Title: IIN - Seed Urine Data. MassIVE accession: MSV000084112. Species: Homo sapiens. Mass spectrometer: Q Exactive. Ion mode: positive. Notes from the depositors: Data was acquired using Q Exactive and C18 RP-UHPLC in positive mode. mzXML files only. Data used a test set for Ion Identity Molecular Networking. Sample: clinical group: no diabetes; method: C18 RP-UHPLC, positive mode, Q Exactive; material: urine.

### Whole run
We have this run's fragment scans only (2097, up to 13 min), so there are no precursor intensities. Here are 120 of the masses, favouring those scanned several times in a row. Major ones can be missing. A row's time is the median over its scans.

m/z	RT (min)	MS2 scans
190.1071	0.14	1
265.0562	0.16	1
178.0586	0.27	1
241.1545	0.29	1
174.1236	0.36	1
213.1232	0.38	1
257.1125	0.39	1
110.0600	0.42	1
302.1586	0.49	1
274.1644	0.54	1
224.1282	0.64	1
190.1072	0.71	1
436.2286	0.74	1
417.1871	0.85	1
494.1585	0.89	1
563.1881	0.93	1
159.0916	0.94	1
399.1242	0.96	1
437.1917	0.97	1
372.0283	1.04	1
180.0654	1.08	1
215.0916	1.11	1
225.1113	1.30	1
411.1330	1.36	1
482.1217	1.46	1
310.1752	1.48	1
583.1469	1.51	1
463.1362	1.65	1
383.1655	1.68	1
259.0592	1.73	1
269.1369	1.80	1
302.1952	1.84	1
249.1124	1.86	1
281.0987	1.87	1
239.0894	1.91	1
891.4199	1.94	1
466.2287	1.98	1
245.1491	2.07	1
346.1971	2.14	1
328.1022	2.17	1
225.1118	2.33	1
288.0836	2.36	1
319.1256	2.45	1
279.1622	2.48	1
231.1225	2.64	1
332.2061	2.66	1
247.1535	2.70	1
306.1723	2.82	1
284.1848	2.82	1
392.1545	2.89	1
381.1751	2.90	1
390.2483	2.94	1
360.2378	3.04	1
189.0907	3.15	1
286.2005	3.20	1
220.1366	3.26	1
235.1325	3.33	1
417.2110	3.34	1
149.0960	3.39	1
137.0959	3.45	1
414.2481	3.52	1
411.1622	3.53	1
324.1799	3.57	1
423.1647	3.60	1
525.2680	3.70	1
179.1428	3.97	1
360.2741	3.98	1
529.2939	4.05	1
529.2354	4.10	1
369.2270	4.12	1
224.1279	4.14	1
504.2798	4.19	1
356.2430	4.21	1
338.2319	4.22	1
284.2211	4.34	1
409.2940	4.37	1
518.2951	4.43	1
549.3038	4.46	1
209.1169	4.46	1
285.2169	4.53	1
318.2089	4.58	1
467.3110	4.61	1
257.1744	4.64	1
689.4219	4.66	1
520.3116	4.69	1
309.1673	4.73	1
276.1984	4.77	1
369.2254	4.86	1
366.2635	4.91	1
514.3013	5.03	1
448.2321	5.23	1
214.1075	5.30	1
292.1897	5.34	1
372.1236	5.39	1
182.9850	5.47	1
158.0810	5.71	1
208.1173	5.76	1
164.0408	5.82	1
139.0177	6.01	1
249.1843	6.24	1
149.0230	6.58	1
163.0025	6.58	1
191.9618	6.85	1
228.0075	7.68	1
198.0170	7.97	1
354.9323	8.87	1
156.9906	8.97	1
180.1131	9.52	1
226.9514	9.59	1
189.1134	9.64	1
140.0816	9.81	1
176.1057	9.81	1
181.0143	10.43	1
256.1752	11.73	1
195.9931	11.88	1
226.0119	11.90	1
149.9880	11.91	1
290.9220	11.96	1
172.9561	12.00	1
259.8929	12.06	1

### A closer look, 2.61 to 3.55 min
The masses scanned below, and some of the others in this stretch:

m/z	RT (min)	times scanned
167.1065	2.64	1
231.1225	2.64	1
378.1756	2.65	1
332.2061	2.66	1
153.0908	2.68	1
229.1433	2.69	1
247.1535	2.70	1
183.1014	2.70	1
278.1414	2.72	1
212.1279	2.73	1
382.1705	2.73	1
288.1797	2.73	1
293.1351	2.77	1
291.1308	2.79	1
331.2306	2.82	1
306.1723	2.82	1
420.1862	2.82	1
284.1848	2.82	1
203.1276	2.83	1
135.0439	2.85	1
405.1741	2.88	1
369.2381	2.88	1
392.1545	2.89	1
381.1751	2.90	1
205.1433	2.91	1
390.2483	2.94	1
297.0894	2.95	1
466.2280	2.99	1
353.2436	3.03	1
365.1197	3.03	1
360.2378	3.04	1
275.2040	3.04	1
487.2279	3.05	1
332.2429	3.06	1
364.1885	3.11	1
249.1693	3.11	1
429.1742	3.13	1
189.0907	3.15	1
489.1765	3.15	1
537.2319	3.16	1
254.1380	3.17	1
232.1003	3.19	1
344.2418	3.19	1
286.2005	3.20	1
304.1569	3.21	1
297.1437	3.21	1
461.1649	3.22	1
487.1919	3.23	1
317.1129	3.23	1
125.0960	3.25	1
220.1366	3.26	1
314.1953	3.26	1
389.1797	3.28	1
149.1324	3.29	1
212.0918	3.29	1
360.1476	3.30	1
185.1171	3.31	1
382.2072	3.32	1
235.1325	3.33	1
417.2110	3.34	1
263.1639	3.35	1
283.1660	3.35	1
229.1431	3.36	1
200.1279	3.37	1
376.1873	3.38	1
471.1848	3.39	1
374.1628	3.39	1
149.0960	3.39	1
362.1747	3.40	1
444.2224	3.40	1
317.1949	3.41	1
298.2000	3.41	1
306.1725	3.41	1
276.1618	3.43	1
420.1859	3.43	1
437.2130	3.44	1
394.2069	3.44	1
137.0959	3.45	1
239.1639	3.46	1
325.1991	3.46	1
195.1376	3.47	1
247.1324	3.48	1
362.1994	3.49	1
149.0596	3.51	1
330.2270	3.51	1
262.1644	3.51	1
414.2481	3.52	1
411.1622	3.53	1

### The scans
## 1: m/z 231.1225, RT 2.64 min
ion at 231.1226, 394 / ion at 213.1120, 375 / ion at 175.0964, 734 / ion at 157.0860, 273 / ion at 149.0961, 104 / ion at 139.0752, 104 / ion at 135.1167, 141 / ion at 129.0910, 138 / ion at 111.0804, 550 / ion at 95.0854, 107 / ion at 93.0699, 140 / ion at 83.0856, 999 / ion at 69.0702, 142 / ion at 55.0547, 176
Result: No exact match. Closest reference: Suberyl glycine, O=C(O)CCCCCCC(=O)NCC(=O)O ([M+H]+ 232.1179), shifted by -0.9952 (+CH -N). Ion C11H19O5+, neutral C11H18O5. The formula is firmer than the structure.
Annotated peaks:
  m/z 55.0547 C4H7+ (loss of C7H12O5)
  m/z 69.0702 C5H9+ (loss of C6H10O5)
  m/z 83.0856 C6H11+ (loss of C5H8O5)
  m/z 93.0699 C7H9+ (loss of C4H10O5)
  m/z 95.0854 C7H11+ (loss of C4H8O5)
  m/z 111.0804 C7H11O+ (loss of C4H8O4)
  m/z 129.0910 C7H13O2+ (loss of C4H6O3)
  m/z 139.0752 C8H11O2+ (loss of C3H8O3)
  m/z 149.0961 C10H13O+
  m/z 157.0860 C8H13O3+ (loss of C3H6O2)
  m/z 175.0964 C8H15O4+ (loss of C3H4O)
  m/z 213.1120 C11H17O4+ (loss of H2O)
  m/z 231.1226 C11H19O5+ (precursor)

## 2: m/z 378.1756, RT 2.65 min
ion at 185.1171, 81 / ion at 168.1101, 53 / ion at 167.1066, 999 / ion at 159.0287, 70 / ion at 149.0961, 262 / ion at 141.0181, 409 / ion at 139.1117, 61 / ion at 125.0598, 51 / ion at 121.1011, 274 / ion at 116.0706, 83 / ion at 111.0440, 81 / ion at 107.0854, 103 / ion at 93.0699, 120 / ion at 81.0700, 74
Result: C16H28NO9+; most likely C16H24O9 as [M+NH4]+. No structure assigned.
Annotated peaks:
  m/z 81.0700 C6H9+
  m/z 93.0699 C7H9+
  m/z 107.0854 C8H11+
  m/z 111.0440 C6H7O2+
  m/z 121.1011 C9H13+
  m/z 125.0598 C7H9O2+
  m/z 139.1117 C9H15O+
  m/z 141.0181 C6H5O4+
  m/z 149.0961 C10H13O+
  m/z 159.0287 C6H7O5+
  m/z 167.1066 C10H15O2+
  m/z 185.1171 C10H17O3+ (loss of C6H11NO6)

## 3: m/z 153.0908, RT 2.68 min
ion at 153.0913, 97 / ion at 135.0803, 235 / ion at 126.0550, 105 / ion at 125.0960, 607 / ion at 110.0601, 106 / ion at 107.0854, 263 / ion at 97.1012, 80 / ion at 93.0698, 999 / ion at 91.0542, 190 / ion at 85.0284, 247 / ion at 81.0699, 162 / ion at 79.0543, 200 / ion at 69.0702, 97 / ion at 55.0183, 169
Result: Composition C9H13O2+; not identified further.
Annotated peaks:
  m/z 55.0183 C3H3O+ (loss of C6H10O)
  m/z 69.0702 C5H9+ (loss of C4H4O2)
  m/z 79.0543 C6H7+ (loss of C3H6O2)
  m/z 81.0699 C6H9+ (loss of C3H4O2)
  m/z 85.0284 C4H5O2+ (loss of C5H8)
  m/z 91.0542 C7H7+ (loss of C2H6O2)
  m/z 93.0698 C7H9+ (loss of C2H4O2)
  m/z 97.1012 C7H13+ (loss of C2O2)
  m/z 107.0854 C8H11+ (loss of CH2O2)
  m/z 125.0960 C8H13O+ (loss of CO)
  m/z 135.0803 C9H11O+ (loss of H2O)
  m/z 153.0913 C9H13O2+ (precursor)

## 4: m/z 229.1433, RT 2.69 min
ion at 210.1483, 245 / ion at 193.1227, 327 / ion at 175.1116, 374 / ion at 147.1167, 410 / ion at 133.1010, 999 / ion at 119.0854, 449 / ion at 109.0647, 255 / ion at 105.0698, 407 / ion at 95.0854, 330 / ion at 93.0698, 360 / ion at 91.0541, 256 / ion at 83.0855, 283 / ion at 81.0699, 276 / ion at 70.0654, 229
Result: Best formula C12H20O4 as [M+H]+; not identified further.
Annotated peaks:
  m/z 81.0699 C6H9+ (loss of C6H12O4)
  m/z 83.0855 C6H11+ (loss of C6H10O4)
  m/z 91.0541 C7H7+
  m/z 93.0698 C7H9+ (loss of C5H12O4)
  m/z 95.0854 C7H11+ (loss of C5H10O4)
  m/z 105.0698 C8H9+
  m/z 109.0647 C7H9O+ (loss of C5H12O3)
  m/z 119.0854 C9H11+
  m/z 133.1010 C10H13+
  m/z 147.1167 C11H15+
  m/z 175.1116 C12H15O+ (loss of 3 H2O)
  m/z 193.1227 C12H17O2+ (loss of 2 H2O)

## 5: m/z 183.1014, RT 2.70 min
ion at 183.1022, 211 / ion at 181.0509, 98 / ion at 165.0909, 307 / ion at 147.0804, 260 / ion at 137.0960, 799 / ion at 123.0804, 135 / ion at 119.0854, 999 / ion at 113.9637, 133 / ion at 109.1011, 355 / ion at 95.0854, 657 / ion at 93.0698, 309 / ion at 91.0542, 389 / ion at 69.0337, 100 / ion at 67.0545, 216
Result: Composition C10H15O3+; not identified further.
Annotated peaks:
  m/z 67.0545 C5H7+ (loss of C5H8O3)
  m/z 69.0337 C4H5O+ (loss of C6H10O2)
  m/z 91.0542 C7H7+ (loss of C3H8O3)
  m/z 93.0698 C7H9+ (loss of C3H6O3)
  m/z 95.0854 C7H11+ (loss of C3H4O3)
  m/z 109.1011 C8H13+ (loss of C2H2O3)
  m/z 119.0854 C9H11+ (loss of CH2O2 + H2O)
  m/z 123.0804 C8H11O+ (loss of C2H4O2)
  m/z 137.0960 C9H13O+ (loss of CH2O2)
  m/z 147.0804 C10H11O+ (loss of 2 H2O)
  m/z 165.0909 C10H13O2+ (loss of H2O)
  m/z 183.1022 C10H15O3+ (precursor)

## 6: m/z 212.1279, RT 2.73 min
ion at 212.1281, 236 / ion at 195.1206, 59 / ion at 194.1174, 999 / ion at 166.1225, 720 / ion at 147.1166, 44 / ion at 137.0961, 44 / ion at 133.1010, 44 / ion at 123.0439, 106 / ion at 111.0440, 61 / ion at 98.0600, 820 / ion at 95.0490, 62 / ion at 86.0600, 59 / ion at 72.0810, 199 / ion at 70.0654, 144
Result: C11H18NO3+; most likely C11H17NO3 as [M+H]+. No structure assigned.
Annotated peaks:
  m/z 70.0654 C4H8N+ (loss of C7H10O3)
  m/z 72.0810 C4H10N+ (loss of C7H8O3)
  m/z 86.0600 C4H8NO+ (loss of C7H10O2)
  m/z 95.0490 C6H7O+ (loss of C5H11NO2)
  m/z 98.0600 C5H8NO+ (loss of C6H10O2)
  m/z 111.0440 C6H7O2+ (loss of C5H11NO)
  m/z 123.0439 C7H7O2+ (loss of C4H11NO)
  m/z 133.1010 C10H13+ (loss of CH5NO3)
  m/z 137.0961 C9H13O+ (loss of C2H5NO2)
  m/z 166.1225 C10H16NO+ (loss of CH2O2)
  m/z 194.1174 C11H16NO2+ (loss of H2O)
  m/z 212.1281 C11H18NO3+ (precursor)

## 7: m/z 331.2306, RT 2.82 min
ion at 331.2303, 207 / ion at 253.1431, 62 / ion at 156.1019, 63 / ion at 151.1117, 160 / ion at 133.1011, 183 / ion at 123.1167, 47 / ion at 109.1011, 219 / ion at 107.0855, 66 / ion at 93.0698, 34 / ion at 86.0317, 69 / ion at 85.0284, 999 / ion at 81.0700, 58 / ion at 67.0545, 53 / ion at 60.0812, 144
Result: Probably CAR 10:1;O, C17H31NO5, as [M+H]+. What was isolated is the M+1 isotope of that ion.

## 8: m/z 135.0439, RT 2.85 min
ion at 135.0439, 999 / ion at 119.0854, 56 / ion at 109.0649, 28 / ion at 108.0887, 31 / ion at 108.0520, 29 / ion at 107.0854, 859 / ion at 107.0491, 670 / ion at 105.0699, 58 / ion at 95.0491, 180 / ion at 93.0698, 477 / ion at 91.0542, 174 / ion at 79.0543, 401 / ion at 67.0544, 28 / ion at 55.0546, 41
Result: Composition C8H7O2+; not identified further.
Annotated peaks:
  m/z 79.0543 C6H7+ (loss of C2O2)
  m/z 91.0542 C7H7+ (loss of CO2)
  m/z 107.0491 C7H7O+ (loss of CO)
  m/z 135.0439 C8H7O2+ (precursor)

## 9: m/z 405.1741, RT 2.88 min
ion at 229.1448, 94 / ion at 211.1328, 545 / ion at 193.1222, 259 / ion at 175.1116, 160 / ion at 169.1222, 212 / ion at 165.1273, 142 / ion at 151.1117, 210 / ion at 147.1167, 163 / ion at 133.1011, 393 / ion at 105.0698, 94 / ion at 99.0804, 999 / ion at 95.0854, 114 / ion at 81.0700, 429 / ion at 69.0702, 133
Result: Best ion formula, uncertain: C18H29O10+.
Annotated peaks:
  m/z 69.0702 C5H9+
  m/z 81.0700 C6H9+
  m/z 95.0854 C7H11+
  m/z 99.0804 C6H11O+
  m/z 105.0698 C8H9+
  m/z 133.1011 C10H13+
  m/z 147.1167 C11H15+
  m/z 151.1117 C10H15O+
  m/z 165.1273 C11H17O+
  m/z 169.1222 C10H17O2+
  m/z 175.1116 C12H15O+
  m/z 193.1222 C12H17O2+
  m/z 211.1328 C12H19O3+ (loss of C6H10O7)

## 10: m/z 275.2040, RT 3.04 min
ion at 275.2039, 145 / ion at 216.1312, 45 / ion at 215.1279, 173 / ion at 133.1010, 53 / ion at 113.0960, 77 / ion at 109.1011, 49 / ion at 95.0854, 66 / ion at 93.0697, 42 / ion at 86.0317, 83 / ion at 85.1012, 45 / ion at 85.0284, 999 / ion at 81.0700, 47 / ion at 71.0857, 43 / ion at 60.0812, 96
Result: By mass alone: 113.0960 C7H13O+, 60.0812 C3H10N+. Ranked ion formulas (unconfirmed): C15H31O2S+, score 0.09.

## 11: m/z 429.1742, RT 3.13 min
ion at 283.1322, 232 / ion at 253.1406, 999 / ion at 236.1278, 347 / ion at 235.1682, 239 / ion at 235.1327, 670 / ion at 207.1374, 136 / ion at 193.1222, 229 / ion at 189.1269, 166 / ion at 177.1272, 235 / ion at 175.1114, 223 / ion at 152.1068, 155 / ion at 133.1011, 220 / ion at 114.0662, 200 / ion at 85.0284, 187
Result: Best ion formula, uncertain: C18H30NaO10+. A better scan would help confirm this.
Annotated peaks:
  m/z 85.0284 C4H5O2+
  m/z 133.1011 C10H13+
  m/z 175.1114 C12H15O+
  m/z 177.1272 C12H17O+
  m/z 189.1269 C13H17O+
  m/z 193.1222 C12H17O2+
  m/z 207.1374 C13H19O2+
  m/z 235.1327 C14H19O3+
  m/z 235.1682 C15H23O2+ (loss of C3H7NaO8)
  m/z 253.1406 C12H22NaO4+ (loss of C6H8O6)

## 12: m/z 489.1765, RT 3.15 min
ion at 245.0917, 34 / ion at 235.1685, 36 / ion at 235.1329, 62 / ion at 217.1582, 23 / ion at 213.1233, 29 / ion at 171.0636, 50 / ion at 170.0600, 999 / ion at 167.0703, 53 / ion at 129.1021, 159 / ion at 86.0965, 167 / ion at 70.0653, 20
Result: Best ion formula, uncertain: C26H25N4O6+. A better scan would help confirm this.
Annotated peaks:
  m/z 86.0965 C5H12N+
  m/z 129.1021 C6H13N2O+
  m/z 167.0703 C9H11O3+
  m/z 170.0600 C11H8NO+
  m/z 235.1329 C14H19O3+

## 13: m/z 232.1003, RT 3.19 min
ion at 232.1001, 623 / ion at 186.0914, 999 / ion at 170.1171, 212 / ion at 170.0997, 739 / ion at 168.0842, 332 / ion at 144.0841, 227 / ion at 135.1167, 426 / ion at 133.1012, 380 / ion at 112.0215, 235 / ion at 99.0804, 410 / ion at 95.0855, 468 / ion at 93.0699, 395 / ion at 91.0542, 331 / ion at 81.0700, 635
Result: Losses from the precursor: CH2O2 + H2O to 168.0842. By mass alone: 135.1167 C10H15+, 99.0804 C6H11O+, 95.0855 C7H11+, 93.0699 C7H9+, 81.0700 C6H9+.

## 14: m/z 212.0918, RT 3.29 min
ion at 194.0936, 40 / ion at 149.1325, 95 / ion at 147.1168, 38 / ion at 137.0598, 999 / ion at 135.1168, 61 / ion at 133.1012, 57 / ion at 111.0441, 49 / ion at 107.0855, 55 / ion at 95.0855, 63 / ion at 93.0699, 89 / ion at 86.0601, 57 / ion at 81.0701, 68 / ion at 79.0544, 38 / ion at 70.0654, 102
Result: C10H14NO4+; most likely C10H13NO4 as [M+H]+. No structure assigned.
Annotated peaks:
  m/z 70.0654 C4H8N+ (loss of C6H6O4)
  m/z 81.0701 C6H9+ (loss of C4H5NO4)
  m/z 86.0601 C4H8NO+ (loss of C6H6O3)
  m/z 93.0699 C7H9+ (loss of C3H5NO4)
  m/z 95.0855 C7H11+ (loss of C3H3NO4)
  m/z 107.0855 C8H11+ (loss of C2H3NO4)
  m/z 111.0441 C6H7O2+ (loss of C4H7NO2)
  m/z 137.0598 C8H9O2+ (loss of C2H5NO2)
Candidates for C10H13NO4 [M+H]+, with the chance of each:
  2-[(4-hydroxy-3-methoxyphenyl)methylamino]acetic acid, COc1cc(CNCC(=O)O)ccc1O: 13%
  not listed: 87%

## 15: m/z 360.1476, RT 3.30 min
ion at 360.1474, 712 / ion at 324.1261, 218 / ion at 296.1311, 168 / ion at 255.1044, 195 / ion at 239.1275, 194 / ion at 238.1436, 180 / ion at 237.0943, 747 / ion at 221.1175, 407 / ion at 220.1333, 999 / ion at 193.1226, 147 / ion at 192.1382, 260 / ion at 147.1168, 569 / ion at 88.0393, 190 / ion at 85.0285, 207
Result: C16H26NO6S+; most likely C16H25NO6S as [M+H]+. No structure assigned.
Annotated peaks:
  m/z 85.0285 C4H5O2+
  m/z 88.0393 C3H6NO2+
  m/z 147.1168 C11H15+
  m/z 192.1382 C12H18NO+ (loss of C4H8O5S)
  m/z 193.1226 C12H17O2+ (loss of C4H9NO4S)
  m/z 220.1333 C13H18NO2+ (loss of C3H8O4S)
  m/z 221.1175 C13H17O3+ (loss of C3H9NO3S)
  m/z 237.0943 C13H17O2S+ (loss of C3H9NO4)
  m/z 238.1436 C13H20NO3+ (loss of C3H6O3S)
  m/z 239.1275 C13H19O4+ (loss of C3H7NO2S)
  m/z 255.1044 C13H19O3S+ (loss of C3H7NO3)
  m/z 296.1311 C15H22NO3S+ (loss of CH2O2 + H2O)
  m/z 324.1261 C16H22NO4S+ (loss of 2 H2O)
  m/z 360.1474 C16H26NO6S+ (precursor)

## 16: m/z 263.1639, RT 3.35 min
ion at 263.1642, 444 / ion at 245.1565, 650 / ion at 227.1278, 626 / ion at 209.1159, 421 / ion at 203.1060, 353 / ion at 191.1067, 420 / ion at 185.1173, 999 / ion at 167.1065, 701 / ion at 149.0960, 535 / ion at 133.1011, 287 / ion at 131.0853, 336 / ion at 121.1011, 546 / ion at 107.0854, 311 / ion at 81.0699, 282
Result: Composition C16H23O3+; not identified further.
Annotated peaks:
  m/z 81.0699 C6H9+ (loss of C10H14O3)
  m/z 107.0854 C8H11+ (loss of C8H12O3)
  m/z 121.1011 C9H13+ (loss of C7H10O3)
  m/z 131.0853 C10H11+ (loss of C6H12O3)
  m/z 133.1011 C10H13+ (loss of C6H10O3)
  m/z 149.0960 C10H13O+ (loss of C6H10O2)
  m/z 167.1065 C10H15O2+ (loss of C6H8O)
  m/z 185.1173 C10H17O3+ (loss of C6H6)
  m/z 191.1067 C12H15O2+ (loss of C4H8O)
  m/z 203.1060 C13H15O2+ (loss of C3H8O)
  m/z 263.1642 C16H23O3+ (precursor)
Candidates for C16H24O4 [M+H-H2O]+, with the chance of each:
  CC1CCCC=CC2CC(O)CC2C(O)C=CC(=O)O1: 10%
  not listed: 90%

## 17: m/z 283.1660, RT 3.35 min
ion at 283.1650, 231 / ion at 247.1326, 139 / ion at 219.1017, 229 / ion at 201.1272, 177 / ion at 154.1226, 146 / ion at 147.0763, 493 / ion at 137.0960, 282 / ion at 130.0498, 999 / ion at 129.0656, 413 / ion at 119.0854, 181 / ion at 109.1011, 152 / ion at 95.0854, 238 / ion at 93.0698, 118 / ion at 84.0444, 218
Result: Composition C14H23N2O4+; not identified further.
Annotated peaks:
  m/z 84.0444 C4H6NO+ (loss of C10H17NO3)
  m/z 93.0698 C7H9+ (loss of C7H14N2O4)
  m/z 95.0854 C7H11+ (loss of C7H12N2O4)
  m/z 109.1011 C8H13+ (loss of C6H10N2O4)
  m/z 119.0854 C9H11+ (loss of C5H12N2O4)
  m/z 129.0656 C5H9N2O2+ (loss of C9H14O2)
  m/z 130.0498 C5H8NO3+ (loss of C9H15NO)
  m/z 137.0960 C9H13O+ (loss of C5H10N2O3)
  m/z 147.0763 C5H11N2O3+ (loss of C9H12O)
  m/z 154.1226 C9H16NO+ (loss of C5H7NO3)
  m/z 219.1017 C13H15O3+
  m/z 283.1650 C14H23N2O4+ (precursor)

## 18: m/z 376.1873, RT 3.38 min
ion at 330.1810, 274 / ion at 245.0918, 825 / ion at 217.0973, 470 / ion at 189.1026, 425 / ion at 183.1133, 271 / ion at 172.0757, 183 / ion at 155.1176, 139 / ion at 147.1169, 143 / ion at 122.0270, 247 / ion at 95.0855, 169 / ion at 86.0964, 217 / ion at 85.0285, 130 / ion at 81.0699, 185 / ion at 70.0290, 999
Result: Composition C19H26N3O5+; not identified further. A better scan would help confirm this.
Annotated peaks:
  m/z 70.0290 C3H4NO+
  m/z 81.0699 C6H9+
  m/z 85.0285 C4H5O2+
  m/z 86.0964 C5H12N+
  m/z 95.0855 C7H11+
  m/z 147.1169 C11H15+
  m/z 155.1176 C8H15N2O+
  m/z 172.0757 C11H10NO+
  m/z 183.1133 C9H15N2O2+ (loss of C10H11NO3)
  m/z 189.1026 C11H13N2O+ (loss of C8H13NO4)
  m/z 217.0973 C12H13N2O2+ (loss of C7H13NO3)
  m/z 245.0918 C13H13N2O3+ (loss of C6H13NO2)
  m/z 330.1810 C18H24N3O3+ (loss of CH2O2)

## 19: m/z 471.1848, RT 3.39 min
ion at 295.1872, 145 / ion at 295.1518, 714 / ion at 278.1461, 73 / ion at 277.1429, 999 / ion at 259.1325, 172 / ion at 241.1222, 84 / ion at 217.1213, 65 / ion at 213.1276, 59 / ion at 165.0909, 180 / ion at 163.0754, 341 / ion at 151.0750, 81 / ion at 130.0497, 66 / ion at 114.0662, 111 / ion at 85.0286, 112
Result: C22H31O11+; most likely C22H30O11 as [M+H]+. No structure assigned.
Annotated peaks:
  m/z 85.0286 C4H5O2+
  m/z 151.0750 C9H11O2+
  m/z 163.0754 C10H11O2+
  m/z 165.0909 C10H13O2+
  m/z 213.1276 C15H17O+
  m/z 217.1213 C14H17O2+
  m/z 241.1222 C16H17O2+
  m/z 259.1325 C16H19O3+
  m/z 277.1429 C16H21O4+ (loss of C6H10O7)

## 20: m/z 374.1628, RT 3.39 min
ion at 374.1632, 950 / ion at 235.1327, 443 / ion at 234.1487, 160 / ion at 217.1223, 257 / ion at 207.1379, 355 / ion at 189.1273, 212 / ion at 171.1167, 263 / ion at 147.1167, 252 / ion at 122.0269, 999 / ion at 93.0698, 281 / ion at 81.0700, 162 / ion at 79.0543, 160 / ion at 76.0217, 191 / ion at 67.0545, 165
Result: Composition C17H28NO6S+; not identified further.
Annotated peaks:
  m/z 67.0545 C5H7+
  m/z 76.0217 C2H6NS+
  m/z 79.0543 C6H7+
  m/z 81.0700 C6H9+
  m/z 93.0698 C7H9+
  m/z 122.0269 C3H8NO2S+
  m/z 147.1167 C11H15+
  m/z 171.1167 C13H15+
  m/z 189.1273 C13H17O+ (loss of C4H11NO5S)
  m/z 207.1379 C13H19O2+ (loss of C4H9NO4S)
  m/z 217.1223 C14H17O2+
  m/z 234.1487 C14H20NO2+ (loss of C3H8O4S)
  m/z 235.1327 C14H19O3+ (loss of C3H9NO3S)
  m/z 374.1632 C17H28NO6S+ (precursor)

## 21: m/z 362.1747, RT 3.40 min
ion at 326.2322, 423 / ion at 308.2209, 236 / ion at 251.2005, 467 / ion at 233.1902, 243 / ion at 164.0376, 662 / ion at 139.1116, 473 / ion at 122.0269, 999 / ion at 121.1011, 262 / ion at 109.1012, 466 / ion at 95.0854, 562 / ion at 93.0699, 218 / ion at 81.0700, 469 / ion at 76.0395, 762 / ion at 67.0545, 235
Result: By mass alone: 139.1116 C9H15O+, 121.1011 C9H13+, 109.1012 C8H13+, 95.0854 C7H11+, 93.0699 C7H9+, 81.0700 C6H9+, 76.0395 C2H6NO2+, 67.0545 C5H7+.

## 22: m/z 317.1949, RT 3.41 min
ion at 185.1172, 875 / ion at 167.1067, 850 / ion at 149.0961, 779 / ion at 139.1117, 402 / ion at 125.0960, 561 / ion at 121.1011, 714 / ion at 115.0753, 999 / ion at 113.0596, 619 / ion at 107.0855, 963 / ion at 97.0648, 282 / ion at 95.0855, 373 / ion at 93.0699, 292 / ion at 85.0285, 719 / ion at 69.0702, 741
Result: C16H29O6+; most likely C16H28O6 as [M+H]+. No structure assigned.
Annotated peaks:
  m/z 69.0702 C5H9+
  m/z 85.0285 C4H5O2+
  m/z 93.0699 C7H9+
  m/z 95.0855 C7H11+
  m/z 97.0648 C6H9O+
  m/z 107.0855 C8H11+
  m/z 113.0596 C6H9O2+
  m/z 115.0753 C6H11O2+
  m/z 121.1011 C9H13+ (loss of C7H16O6)
  m/z 125.0960 C8H13O+ (loss of C8H16O5)
  m/z 139.1117 C9H15O+ (loss of C7H14O5)
  m/z 149.0961 C10H13O+
  m/z 167.1067 C10H15O2+ (loss of C6H14O4)
  m/z 185.1172 C10H17O3+ (loss of C6H12O3)

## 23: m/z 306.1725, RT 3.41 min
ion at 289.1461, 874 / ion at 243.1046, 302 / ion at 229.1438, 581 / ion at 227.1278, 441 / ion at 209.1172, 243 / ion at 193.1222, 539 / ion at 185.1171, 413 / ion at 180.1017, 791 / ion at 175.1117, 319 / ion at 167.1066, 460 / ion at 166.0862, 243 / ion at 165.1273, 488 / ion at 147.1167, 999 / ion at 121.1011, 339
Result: Level 4: C14H28NO4S+.
Annotated peaks:
  m/z 121.1011 C9H13+
  m/z 147.1167 C11H15+
  m/z 165.1273 C11H17O+
  m/z 166.0862 C9H12NO2+
  m/z 167.1066 C10H15O2+
  m/z 175.1117 C12H15O+
  m/z 185.1171 C10H17O3+ (loss of C4H11NOS)
  m/z 193.1222 C12H17O2+
  m/z 209.1172 C12H17O3+
  m/z 227.1278 C12H19O4+
  m/z 229.1438 C12H21O4+ (loss of C2H7NS)
  m/z 243.1046 C12H19O3S+
  m/z 289.1461 C14H25O4S+ (loss of NH3)

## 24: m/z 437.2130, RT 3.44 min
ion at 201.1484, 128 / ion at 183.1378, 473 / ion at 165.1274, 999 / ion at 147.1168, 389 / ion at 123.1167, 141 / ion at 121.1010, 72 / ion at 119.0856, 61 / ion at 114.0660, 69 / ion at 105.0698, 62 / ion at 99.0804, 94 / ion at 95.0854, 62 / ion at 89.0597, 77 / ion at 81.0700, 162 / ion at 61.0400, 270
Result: Best ion formula, uncertain: C18H33N2O10+. This ion alone may not settle the call.
Annotated peaks:
  m/z 81.0700 C6H9+
  m/z 89.0597 C4H9O2+
  m/z 95.0854 C7H11+
  m/z 99.0804 C6H11O+
  m/z 105.0698 C8H9+
  m/z 119.0856 C9H11+
  m/z 121.1010 C9H13+
  m/z 123.1167 C9H15+
  m/z 147.1168 C11H15+
  m/z 165.1274 C11H17O+
  m/z 183.1378 C11H19O2+
  m/z 201.1484 C11H21O3+

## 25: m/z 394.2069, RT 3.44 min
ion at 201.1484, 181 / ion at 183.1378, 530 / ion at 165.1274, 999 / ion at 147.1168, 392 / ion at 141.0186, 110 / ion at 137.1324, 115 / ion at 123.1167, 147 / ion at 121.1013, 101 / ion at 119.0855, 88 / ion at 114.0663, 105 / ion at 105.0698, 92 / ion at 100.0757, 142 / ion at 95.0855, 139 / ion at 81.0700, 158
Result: C17H32NO9+; most likely C17H28O9 as [M+NH4]+. No structure assigned.
Annotated peaks:
  m/z 81.0700 C6H9+
  m/z 95.0855 C7H11+
  m/z 105.0698 C8H9+
  m/z 119.0855 C9H11+
  m/z 121.1013 C9H13+
  m/z 123.1167 C9H15+
  m/z 137.1324 C10H17+
  m/z 141.0186 C6H5O4+
  m/z 147.1168 C11H15+
  m/z 165.1274 C11H17O+
  m/z 183.1378 C11H19O2+
  m/z 201.1484 C11H21O3+ (loss of C6H11NO6)

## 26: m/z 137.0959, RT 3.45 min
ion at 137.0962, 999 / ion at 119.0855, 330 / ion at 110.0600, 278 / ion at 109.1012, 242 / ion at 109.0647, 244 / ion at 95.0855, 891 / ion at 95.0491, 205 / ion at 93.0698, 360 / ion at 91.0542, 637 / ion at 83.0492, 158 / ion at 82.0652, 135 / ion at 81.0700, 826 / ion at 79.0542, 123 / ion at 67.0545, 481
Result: Composition C9H13O+; not identified further.
Annotated peaks:
  m/z 67.0545 C5H7+ (loss of C4H6O)
  m/z 79.0542 C6H7+ (loss of C3H6O)
  m/z 81.0700 C6H9+ (loss of C3H4O)
  m/z 83.0492 C5H7O+ (loss of C4H6)
  m/z 91.0542 C7H7+ (loss of C2H6O)
  m/z 93.0698 C7H9+ (loss of C2H4O)
  m/z 95.0491 C6H7O+ (loss of C3H6)
  m/z 95.0855 C7H11+ (loss of C2H2O)
  m/z 109.0647 C7H9O+ (loss of C2H4)
  m/z 109.1012 C8H13+ (loss of CO)
  m/z 119.0855 C9H11+ (loss of H2O)
  m/z 137.0962 C9H13O+ (precursor)

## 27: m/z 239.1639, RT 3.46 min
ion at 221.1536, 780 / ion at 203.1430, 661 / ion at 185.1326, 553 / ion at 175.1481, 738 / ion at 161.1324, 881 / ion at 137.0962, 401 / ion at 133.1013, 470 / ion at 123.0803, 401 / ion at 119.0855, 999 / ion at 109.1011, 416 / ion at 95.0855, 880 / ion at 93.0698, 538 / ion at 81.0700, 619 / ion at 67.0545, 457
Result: Composition C14H23O3+; not identified further.
Annotated peaks:
  m/z 67.0545 C5H7+ (loss of C9H16O3)
  m/z 81.0700 C6H9+ (loss of C8H14O3)
  m/z 93.0698 C7H9+ (loss of C7H14O3)
  m/z 95.0855 C7H11+ (loss of C7H12O3)
  m/z 109.1011 C8H13+ (loss of C6H10O3)
  m/z 119.0855 C9H11+ (loss of C5H12O3)
  m/z 123.0803 C8H11O+ (loss of C6H12O2)
  m/z 133.1013 C10H13+ (loss of C4H10O3)
  m/z 137.0962 C9H13O+ (loss of C5H10O2)
  m/z 161.1324 C12H17+ (loss of C2H6O3)
  m/z 175.1481 C13H19+ (loss of CH2O2 + H2O)
  m/z 185.1326 C14H17+ (loss of 3 H2O)
  m/z 203.1430 C14H19O+ (loss of 2 H2O)
  m/z 221.1536 C14H21O2+ (loss of H2O)

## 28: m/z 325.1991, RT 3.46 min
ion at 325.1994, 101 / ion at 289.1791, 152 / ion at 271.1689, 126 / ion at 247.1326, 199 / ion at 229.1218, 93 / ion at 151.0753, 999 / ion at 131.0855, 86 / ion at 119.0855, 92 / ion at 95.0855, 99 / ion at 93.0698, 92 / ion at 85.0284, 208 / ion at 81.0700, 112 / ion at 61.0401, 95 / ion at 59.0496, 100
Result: Best ion formula, uncertain: C18H29O5+. A better scan would help confirm this.
Annotated peaks:
  m/z 59.0496 C3H7O+
  m/z 81.0700 C6H9+
  m/z 85.0284 C4H5O2+
  m/z 93.0698 C7H9+
  m/z 95.0855 C7H11+
  m/z 119.0855 C9H11+
  m/z 131.0855 C10H11+ (loss of C8H18O5)
  m/z 151.0753 C9H11O2+ (loss of C9H18O3)
  m/z 229.1218 C15H17O2+
  m/z 247.1326 C15H19O3+
  m/z 271.1689 C18H23O2+ (loss of 3 H2O)
  m/z 289.1791 C18H25O3+ (loss of 2 H2O)
  m/z 325.1994 C18H29O5+ (precursor)

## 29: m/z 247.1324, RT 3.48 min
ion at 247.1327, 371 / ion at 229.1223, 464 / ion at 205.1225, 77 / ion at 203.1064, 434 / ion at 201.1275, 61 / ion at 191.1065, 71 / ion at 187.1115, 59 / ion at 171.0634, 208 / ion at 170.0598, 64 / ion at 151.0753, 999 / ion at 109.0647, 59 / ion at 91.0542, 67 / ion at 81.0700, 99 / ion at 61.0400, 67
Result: Composition C15H19O3+; not identified further. Class: Benzopyrans.
Annotated peaks:
  m/z 81.0700 C6H9+ (loss of C9H10O3)
  m/z 91.0542 C7H7+ (loss of C8H12O3)
  m/z 109.0647 C7H9O+ (loss of C8H10O2)
  m/z 151.0753 C9H11O2+ (loss of C6H8O)
  m/z 187.1115 C13H15O+ (loss of C2H4O2)
  m/z 191.1065 C12H15O2+ (loss of C3H4O)
  m/z 201.1275 C14H17O+ (loss of CH2O2)
  m/z 203.1064 C13H15O2+ (loss of C2H4O)
  m/z 205.1225 C13H17O2+ (loss of C2H2O)
  m/z 229.1223 C15H17O2+ (loss of H2O)
  m/z 247.1327 C15H19O3+ (precursor)

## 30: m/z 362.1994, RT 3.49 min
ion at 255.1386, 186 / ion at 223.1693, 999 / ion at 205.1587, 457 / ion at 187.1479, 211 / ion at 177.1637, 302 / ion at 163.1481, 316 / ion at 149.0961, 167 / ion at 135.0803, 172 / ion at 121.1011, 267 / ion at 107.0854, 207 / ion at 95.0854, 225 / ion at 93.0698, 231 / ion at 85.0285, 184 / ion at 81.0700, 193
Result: C17H32NO5S+; most likely C17H31NO5S as [M+H]+. No structure assigned.
Annotated peaks:
  m/z 81.0700 C6H9+
  m/z 85.0285 C4H5O2+
  m/z 93.0698 C7H9+
  m/z 95.0854 C7H11+
  m/z 107.0854 C8H11+
  m/z 121.1011 C9H13+
  m/z 135.0803 C9H11O+
  m/z 149.0961 C10H13O+
  m/z 163.1481 C12H19+ (loss of C5H13NO5S)
  m/z 177.1637 C13H21+ (loss of C4H11NO5S)
  m/z 187.1479 C14H19+
  m/z 205.1587 C14H21O+
  m/z 223.1693 C14H23O2+ (loss of C3H9NO3S)

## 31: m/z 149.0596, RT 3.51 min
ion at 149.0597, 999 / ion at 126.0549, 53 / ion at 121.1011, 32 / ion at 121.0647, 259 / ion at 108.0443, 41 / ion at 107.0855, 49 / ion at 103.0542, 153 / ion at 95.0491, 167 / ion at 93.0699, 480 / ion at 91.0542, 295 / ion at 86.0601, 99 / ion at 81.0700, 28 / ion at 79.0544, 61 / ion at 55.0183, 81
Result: Composition C9H9O2+; not identified further. Possibly formed in the source.
Annotated peaks:
  m/z 55.0183 C3H3O+ (loss of C6H6O)
  m/z 79.0544 C6H7+ (loss of C3H2O2)
  m/z 91.0542 C7H7+ (loss of C2H2O2)
  m/z 93.0699 C7H9+ (loss of C2O2)
  m/z 95.0491 C6H7O+ (loss of C3H2O)
  m/z 103.0542 C8H7+ (loss of CH2O2)
  m/z 121.0647 C8H9O+ (loss of CO)
  m/z 149.0597 C9H9O2+ (precursor)

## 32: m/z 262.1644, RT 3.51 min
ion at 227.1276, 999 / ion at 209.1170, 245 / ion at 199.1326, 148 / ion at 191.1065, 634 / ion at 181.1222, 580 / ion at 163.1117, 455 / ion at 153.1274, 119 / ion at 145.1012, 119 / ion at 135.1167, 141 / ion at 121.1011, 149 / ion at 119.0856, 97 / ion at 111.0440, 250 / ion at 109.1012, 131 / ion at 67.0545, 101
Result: C12H24NO5+; most likely C12H20O5 as [M+NH4]+. No structure assigned.
Annotated peaks:
  m/z 67.0545 C5H7+ (loss of C7H17NO5)
  m/z 109.1012 C8H13+ (loss of C4H11NO5)
  m/z 111.0440 C6H7O2+
  m/z 119.0856 C9H11+
  m/z 121.1011 C9H13+
  m/z 135.1167 C10H15+
  m/z 145.1012 C11H13+
  m/z 153.1274 C10H17O+ (loss of C2H7NO4)
  m/z 163.1117 C11H15O+
  m/z 181.1222 C11H17O2+
  m/z 191.1065 C12H15O2+
  m/z 199.1326 C11H19O3+ (loss of CH5NO2)
  m/z 209.1170 C12H17O3+ (loss of 2 H2O + NH3)
  m/z 227.1276 C12H19O4+ (loss of H2O + NH3)

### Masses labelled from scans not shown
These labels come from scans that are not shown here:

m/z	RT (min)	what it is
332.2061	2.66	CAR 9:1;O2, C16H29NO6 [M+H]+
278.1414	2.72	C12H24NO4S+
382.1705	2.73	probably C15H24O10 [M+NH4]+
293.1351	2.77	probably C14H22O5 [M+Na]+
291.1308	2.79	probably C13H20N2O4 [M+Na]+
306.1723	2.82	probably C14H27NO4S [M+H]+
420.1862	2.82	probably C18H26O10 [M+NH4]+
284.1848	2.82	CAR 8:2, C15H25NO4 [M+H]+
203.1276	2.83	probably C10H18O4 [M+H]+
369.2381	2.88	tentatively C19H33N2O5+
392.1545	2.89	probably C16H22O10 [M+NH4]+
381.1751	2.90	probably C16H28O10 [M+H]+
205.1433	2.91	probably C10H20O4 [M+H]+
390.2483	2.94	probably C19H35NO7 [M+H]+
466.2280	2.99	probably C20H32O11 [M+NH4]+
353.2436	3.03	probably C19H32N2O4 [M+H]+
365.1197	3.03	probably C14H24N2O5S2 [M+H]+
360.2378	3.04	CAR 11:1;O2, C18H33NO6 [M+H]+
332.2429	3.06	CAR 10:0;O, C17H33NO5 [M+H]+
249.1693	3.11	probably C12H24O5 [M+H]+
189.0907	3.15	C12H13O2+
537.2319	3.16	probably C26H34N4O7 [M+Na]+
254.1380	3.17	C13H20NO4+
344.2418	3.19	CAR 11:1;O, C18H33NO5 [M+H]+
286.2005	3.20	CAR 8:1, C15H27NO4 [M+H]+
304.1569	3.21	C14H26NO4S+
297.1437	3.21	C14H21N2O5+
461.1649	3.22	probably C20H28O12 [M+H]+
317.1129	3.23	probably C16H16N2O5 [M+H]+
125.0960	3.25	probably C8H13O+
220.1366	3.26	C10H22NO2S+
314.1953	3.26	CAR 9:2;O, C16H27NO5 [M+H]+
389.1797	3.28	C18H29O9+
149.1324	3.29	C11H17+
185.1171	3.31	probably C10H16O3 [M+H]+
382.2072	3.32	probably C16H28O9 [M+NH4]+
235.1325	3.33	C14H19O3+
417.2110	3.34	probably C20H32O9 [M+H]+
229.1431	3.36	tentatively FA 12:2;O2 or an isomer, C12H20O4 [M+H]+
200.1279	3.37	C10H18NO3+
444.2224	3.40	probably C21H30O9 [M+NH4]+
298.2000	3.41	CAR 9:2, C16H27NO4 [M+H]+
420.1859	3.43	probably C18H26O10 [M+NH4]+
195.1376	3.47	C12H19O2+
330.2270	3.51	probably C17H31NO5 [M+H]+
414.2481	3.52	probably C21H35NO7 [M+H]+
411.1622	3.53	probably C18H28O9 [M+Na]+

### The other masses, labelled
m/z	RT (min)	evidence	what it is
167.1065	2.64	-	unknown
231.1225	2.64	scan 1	probably C11H18O5 [M+H]+
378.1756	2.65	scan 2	probably C16H24O9 [M+NH4]+
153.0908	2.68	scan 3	C9H13O2+
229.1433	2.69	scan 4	probably C12H20O4 [M+H]+
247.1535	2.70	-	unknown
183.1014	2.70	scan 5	C10H15O3+
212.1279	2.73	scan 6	probably C11H17NO3 [M+H]+
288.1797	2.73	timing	probably [M+NH4]+ of the molecule that gives 293.1351 (C14H22O5)
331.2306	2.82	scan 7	perhaps an isotope peak of C17H32NO5+
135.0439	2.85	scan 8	C8H7O2+
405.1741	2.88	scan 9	tentatively C18H29O10+
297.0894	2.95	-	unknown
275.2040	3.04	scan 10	unknown
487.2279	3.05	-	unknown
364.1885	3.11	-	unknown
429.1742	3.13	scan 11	tentatively C18H30NaO10+
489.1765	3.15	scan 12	tentatively C26H25N4O6+
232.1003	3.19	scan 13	unknown
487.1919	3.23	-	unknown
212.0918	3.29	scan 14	probably C10H13NO4 [M+H]+
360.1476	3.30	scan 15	probably C16H25NO6S [M+H]+
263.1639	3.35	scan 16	C16H23O3+
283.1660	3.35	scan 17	C14H23N2O4+
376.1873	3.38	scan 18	probably C19H26N3O5+
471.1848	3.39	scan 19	probably C22H30O11 [M+H]+
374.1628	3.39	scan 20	C17H28NO6S+
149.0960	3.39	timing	probably [M+H-2H2O]+ of the molecule that gives 185.1171 (C10H16O3)
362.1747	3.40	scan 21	unknown
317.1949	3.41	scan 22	probably C16H28O6 [M+H]+
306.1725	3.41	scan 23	C14H28NO4S+
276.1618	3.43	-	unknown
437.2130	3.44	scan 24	tentatively C18H33N2O10+
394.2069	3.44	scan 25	probably C17H28O9 [M+NH4]+
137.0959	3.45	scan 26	C9H13O+
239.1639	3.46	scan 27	C14H23O3+
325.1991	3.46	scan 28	tentatively C18H29O5+
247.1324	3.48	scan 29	C15H19O3+
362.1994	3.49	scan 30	probably C17H31NO5S [M+H]+
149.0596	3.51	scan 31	C9H9O2+
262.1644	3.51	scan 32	probably C12H20O5 [M+NH4]+

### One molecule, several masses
- At 2.77 min, 2 masses probably come from one molecule, C14H22O5: 293.1351 [M+Na]+ and 288.1797 [M+NH4]+.
- At 3.31 min, 2 masses probably come from one molecule, C10H16O3: 185.1171 [M+H]+ and 149.0960 [M+H-2H2O]+.